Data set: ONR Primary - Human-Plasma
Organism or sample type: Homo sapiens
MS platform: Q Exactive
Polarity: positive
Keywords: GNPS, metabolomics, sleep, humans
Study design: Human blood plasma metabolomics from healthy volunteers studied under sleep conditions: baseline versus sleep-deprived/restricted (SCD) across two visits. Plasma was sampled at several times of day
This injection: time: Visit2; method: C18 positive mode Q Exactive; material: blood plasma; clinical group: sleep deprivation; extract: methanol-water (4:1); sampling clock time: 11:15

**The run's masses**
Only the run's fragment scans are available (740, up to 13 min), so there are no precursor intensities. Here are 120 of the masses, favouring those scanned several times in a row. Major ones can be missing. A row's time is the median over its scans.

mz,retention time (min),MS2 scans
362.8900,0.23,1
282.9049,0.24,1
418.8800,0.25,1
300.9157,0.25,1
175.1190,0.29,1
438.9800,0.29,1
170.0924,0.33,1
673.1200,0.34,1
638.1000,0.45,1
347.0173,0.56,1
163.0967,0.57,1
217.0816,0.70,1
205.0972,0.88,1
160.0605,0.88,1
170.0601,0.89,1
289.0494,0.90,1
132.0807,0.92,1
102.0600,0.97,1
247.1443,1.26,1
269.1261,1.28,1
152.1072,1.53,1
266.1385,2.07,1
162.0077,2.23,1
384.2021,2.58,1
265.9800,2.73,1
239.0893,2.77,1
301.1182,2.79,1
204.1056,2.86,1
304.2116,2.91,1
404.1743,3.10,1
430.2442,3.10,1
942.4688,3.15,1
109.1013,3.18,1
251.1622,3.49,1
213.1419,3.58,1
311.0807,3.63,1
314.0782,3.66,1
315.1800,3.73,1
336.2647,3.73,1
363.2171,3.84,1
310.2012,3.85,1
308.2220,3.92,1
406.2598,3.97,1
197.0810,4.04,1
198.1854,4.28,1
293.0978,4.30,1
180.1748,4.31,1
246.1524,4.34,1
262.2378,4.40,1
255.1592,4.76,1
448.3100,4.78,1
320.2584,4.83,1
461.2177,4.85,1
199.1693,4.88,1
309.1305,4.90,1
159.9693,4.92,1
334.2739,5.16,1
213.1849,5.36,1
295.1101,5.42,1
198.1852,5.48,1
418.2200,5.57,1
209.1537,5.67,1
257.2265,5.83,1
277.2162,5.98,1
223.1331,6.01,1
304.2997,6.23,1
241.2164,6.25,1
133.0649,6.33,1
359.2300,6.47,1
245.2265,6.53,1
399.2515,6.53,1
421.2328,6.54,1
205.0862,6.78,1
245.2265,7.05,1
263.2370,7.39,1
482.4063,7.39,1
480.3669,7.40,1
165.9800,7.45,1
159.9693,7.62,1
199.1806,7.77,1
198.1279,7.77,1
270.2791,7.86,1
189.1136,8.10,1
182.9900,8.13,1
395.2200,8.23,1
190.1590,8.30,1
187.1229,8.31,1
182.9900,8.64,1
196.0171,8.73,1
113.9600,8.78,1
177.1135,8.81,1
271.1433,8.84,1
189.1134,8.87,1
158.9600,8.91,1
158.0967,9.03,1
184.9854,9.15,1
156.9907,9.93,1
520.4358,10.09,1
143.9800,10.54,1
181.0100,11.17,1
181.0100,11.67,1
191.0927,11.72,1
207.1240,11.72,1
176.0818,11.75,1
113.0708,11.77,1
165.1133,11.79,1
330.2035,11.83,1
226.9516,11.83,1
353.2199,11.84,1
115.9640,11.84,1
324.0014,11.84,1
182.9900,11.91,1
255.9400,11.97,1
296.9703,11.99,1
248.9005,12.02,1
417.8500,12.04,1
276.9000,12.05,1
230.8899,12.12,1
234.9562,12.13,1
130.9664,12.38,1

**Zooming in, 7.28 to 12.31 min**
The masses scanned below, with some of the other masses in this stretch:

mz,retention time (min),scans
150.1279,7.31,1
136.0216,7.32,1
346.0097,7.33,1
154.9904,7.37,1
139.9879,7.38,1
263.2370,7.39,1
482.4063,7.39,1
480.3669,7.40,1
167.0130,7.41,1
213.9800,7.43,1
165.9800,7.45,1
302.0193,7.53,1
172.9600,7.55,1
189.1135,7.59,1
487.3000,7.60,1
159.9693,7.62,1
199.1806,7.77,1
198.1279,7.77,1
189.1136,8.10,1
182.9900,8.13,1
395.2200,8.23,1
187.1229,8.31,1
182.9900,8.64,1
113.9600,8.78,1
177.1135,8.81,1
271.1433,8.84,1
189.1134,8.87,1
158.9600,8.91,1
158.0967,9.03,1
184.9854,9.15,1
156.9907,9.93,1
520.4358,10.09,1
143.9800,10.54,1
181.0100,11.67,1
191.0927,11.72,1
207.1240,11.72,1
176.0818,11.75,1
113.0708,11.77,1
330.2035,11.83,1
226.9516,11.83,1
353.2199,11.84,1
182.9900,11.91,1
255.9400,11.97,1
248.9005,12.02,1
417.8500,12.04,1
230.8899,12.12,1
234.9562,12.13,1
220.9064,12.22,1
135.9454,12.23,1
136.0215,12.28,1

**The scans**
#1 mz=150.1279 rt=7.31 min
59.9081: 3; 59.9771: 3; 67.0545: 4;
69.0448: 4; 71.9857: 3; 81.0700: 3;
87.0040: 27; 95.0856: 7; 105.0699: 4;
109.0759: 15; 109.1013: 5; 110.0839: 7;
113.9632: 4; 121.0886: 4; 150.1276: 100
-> Ion formula C10H16N+; adduct and structure open.

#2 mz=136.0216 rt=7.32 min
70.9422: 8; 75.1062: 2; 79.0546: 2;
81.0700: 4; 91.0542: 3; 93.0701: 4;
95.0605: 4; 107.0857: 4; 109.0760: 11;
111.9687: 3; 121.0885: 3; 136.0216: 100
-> Likely inorganic or metal-containing ion. A better scan would help confirm this. (p = 0.78)

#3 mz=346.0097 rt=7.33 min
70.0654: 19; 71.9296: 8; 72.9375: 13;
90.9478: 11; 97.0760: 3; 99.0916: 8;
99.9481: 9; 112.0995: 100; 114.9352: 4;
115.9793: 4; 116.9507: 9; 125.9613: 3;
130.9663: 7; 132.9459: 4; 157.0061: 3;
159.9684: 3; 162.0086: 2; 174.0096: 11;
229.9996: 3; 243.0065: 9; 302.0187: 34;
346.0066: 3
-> Likely iron adduct ion: FeC10H14N2O8+. (p = 0.67)

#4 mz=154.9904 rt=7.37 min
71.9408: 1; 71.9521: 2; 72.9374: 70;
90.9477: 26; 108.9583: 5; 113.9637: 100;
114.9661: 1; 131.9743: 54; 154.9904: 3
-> Likely inorganic or metal-containing ion. (p = 0.80)

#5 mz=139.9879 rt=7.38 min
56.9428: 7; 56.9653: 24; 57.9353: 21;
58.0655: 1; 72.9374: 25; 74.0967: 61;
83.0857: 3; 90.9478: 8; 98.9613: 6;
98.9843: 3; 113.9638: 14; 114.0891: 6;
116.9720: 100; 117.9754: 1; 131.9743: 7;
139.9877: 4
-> Likely inorganic or metal-containing ion. (p = 0.80)

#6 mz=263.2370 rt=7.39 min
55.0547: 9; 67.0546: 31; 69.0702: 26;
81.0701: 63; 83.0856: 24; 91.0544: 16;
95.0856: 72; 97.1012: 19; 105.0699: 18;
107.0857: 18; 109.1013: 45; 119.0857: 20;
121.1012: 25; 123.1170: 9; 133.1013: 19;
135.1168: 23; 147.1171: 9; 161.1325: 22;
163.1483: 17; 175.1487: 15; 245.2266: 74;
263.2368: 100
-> Ion formula C18H31O+; adduct and structure open. (p = 1.00). Likely class: Fatty Acyls.
Peak assignments: 55.0547 C4H7+; 67.0546 C5H7+ (C13H24O lost); 69.0702 C5H9+ (C13H22O lost); 81.0701 C6H9+ (C12H22O lost); 83.0856 C6H11+ (C12H20O lost); 91.0544 C7H7+ (C11H24O lost); 95.0856 C7H11+ (C11H20O lost); 97.1012 C7H13+ (C11H18O lost); 105.0699 C8H9+ (C10H22O lost); 107.0857 C8H11+ (C10H20O lost); 109.1013 C8H13+ (C10H18O lost); 119.0857 C9H11+ (C9H20O lost); 121.1012 C9H13+ (C9H18O lost); 123.1170 C9H15+ (C9H16O lost); 133.1013 C10H13+ (C8H18O lost); 135.1168 C10H15+ (C8H16O lost); 147.1171 C11H15+ (C7H16O lost); 161.1325 C12H17+ (C6H14O lost); 163.1483 C12H19+ (C6H12O lost); 175.1487 C13H19+ (C5H12O lost); 245.2266 C18H29+ (H2O lost); 263.2368 C18H31O+ precursor

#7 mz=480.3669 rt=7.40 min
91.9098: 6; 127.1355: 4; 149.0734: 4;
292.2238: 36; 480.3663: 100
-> Tentative composition C26H51NNaO5+. A better scan would help confirm this. (p = 0.88).
Peak assignments: 292.2238 C16H31NNaO2+ (C10H20O3 lost); 480.3663 C26H51NNaO5+ precursor

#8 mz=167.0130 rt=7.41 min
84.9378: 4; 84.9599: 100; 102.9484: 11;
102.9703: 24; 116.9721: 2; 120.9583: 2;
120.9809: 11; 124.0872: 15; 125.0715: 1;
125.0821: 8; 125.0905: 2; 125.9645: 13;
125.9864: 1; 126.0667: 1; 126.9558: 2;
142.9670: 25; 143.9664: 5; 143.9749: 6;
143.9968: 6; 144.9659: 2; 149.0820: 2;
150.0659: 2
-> Likely inorganic or metal-containing ion. (p = 0.80)

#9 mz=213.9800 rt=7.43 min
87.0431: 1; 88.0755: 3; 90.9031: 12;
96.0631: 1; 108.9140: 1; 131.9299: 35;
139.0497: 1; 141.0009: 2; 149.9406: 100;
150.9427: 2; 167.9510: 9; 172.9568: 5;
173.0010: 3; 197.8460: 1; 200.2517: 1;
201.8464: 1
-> Likely inorganic or metal-containing ion. (p = 0.80)

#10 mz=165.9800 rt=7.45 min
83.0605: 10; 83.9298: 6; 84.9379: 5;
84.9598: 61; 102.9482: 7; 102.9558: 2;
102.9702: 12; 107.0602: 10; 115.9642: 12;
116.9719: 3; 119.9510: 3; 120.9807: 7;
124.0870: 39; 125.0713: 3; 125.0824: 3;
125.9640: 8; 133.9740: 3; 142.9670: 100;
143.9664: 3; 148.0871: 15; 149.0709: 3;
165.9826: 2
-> Likely inorganic or metal-containing ion. A better scan would help confirm this. (p = 0.78)

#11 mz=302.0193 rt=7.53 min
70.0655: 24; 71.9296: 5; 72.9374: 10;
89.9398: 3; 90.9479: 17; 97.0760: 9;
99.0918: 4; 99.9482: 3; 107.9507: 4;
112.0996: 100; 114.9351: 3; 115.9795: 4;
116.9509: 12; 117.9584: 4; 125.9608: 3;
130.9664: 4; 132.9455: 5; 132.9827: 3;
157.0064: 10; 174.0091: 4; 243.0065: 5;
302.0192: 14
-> By mass alone: 97.0760 C5H9N2+, 70.0655 C4H8N+. Often a marker: 70.0655 (proline immonium); isomers are possible. No formula scored well. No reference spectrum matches.

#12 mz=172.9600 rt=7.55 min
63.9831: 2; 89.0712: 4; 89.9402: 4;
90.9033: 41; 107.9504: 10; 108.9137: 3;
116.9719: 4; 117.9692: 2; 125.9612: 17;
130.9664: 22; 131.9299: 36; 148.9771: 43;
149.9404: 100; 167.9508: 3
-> Likely inorganic or metal-containing ion. (p = 0.80)

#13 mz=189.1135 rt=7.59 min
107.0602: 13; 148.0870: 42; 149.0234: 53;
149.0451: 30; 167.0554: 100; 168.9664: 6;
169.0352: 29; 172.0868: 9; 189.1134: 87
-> Ion formula C10H13N4+; adduct and structure open. A better scan would help confirm this. Much of the strong signal is not assigned to this ion.

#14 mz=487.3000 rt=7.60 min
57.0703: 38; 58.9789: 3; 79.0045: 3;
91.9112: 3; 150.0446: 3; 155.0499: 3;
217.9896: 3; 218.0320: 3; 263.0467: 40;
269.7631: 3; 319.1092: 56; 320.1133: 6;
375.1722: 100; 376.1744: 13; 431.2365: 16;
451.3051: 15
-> [M+H]+ of C29H43O4P; best candidate, uncertain: CC(C)(C)c1cc2c(c(C(C)(C)C)c1)OP(=O)(O)Oc1c(cc(C(C)(C)C)cc1C(C)(C)C)C2. (p = 0.52).
Peak assignments: 57.0703 C4H9+; 263.0467 C13H12O4P+; 319.1092 C17H20O4P+ (C12H24 lost); 375.1722 C21H28O4P+ (C8H16 lost)
Structure candidates for C29H43O4P [M+H]+, most likely first: CC(C)(C)c1cc2c(c(C(C)(C)C)c1)OP(=O)(O)Oc1c(cc(C(C)(C)C)cc1C(C)(C)C)C2, p=0.52; CC(C)(C)c1ccc2c(C(C)(C)C)c1Cc1c(C(C)(C)C)ccc(c1C(C)(C)C)OP(=O)(O)O2, p=0.04; COP1(=O)Oc2c(cc(C(C)(C)C)cc2C(C)(C)C)-c2cc(C(C)(C)C)cc(C(C)(C)C)c2O1, p=0.04; CC(C)(C)c1cc2c(c(C(C)(C)C)c1)Cc1c(cc(C(C)(C)C)cc1C(C)(C)C)OP(=O)(O)O2, p=0.04; not listed, p=0.36

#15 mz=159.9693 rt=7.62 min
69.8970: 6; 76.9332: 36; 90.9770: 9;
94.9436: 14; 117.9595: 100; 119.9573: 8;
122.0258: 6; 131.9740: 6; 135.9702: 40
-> Likely inorganic or metal-containing ion. (p = 0.80)

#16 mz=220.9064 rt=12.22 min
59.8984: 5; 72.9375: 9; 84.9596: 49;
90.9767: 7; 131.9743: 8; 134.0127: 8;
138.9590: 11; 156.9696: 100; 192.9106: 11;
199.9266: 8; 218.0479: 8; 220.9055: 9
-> Likely inorganic or metal-containing ion. (p = 0.80)

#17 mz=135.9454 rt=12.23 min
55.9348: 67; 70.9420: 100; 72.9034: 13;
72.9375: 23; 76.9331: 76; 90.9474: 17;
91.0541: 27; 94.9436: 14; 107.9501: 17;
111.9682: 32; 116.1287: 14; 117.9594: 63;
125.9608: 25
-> Likely inorganic or metal-containing ion. (p = 0.80)

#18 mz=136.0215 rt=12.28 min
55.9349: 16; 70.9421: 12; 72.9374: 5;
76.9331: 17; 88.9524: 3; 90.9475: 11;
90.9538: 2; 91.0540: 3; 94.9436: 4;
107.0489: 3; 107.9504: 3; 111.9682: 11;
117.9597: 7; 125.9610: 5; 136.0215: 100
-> Likely inorganic or metal-containing ion. (p = 0.80)

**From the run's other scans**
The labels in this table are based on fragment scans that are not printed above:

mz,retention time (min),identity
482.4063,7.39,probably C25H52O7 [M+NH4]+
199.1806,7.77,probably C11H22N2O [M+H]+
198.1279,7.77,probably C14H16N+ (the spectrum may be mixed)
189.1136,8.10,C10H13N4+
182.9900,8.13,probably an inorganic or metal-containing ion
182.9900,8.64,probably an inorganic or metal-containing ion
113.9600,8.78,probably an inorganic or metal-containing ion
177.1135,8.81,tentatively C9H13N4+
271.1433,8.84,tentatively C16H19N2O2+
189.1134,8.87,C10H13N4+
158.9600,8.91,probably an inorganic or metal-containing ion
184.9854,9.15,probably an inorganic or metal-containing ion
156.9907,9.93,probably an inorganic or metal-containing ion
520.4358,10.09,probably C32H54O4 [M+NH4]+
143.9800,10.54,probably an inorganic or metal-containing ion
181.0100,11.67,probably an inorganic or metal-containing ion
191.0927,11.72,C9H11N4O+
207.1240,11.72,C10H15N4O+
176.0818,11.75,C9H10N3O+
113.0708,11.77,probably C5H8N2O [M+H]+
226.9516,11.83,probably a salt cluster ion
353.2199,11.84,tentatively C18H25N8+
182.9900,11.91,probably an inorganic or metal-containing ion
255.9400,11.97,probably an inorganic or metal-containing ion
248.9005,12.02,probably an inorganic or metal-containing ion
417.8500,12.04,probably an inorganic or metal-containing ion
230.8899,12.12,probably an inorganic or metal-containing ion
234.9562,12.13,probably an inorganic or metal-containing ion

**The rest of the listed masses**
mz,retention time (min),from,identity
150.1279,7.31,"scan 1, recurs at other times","probably C10H16N+ (perhaps background, or a peak's tail)"
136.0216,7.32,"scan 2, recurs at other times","probably an inorganic or metal-containing ion (perhaps background, or a peak's tail)"
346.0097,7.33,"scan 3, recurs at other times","probably an iron adduct ion (perhaps background, or a peak's tail)"
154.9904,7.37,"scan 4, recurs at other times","probably an inorganic or metal-containing ion (perhaps background, or a peak's tail)"
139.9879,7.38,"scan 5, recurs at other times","probably an inorganic or metal-containing ion (perhaps background, or a peak's tail)"
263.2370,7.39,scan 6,C18H31O+
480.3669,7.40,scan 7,tentatively C26H51NNaO5+
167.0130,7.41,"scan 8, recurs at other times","probably an inorganic or metal-containing ion (perhaps background, or a peak's tail)"
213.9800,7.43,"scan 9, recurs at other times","probably an inorganic or metal-containing ion (perhaps background, or a peak's tail)"
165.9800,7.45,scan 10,probably an inorganic or metal-containing ion
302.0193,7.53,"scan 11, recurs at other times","unknown (perhaps background, or a peak's tail)"
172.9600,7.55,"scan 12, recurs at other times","probably an inorganic or metal-containing ion (perhaps background, or a peak's tail)"
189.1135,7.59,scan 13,probably C10H13N4+ (the spectrum may be mixed)
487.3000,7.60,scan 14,"tentatively CC(C)(C)c1cc2c(c(C(C)(C)C)c1)OP(=O)(O)Oc1c(cc(C(C)(C)C)cc1C(C)(C)C)C2, C29H43O4P [M+H]+, usually a lab contaminant"
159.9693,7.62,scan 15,probably an inorganic or metal-containing ion
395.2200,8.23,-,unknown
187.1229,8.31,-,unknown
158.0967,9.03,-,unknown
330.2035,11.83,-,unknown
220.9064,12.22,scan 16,probably an inorganic or metal-containing ion
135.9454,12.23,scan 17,probably an inorganic or metal-containing ion
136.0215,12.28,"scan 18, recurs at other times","probably an inorganic or metal-containing ion (perhaps background, or a peak's tail)"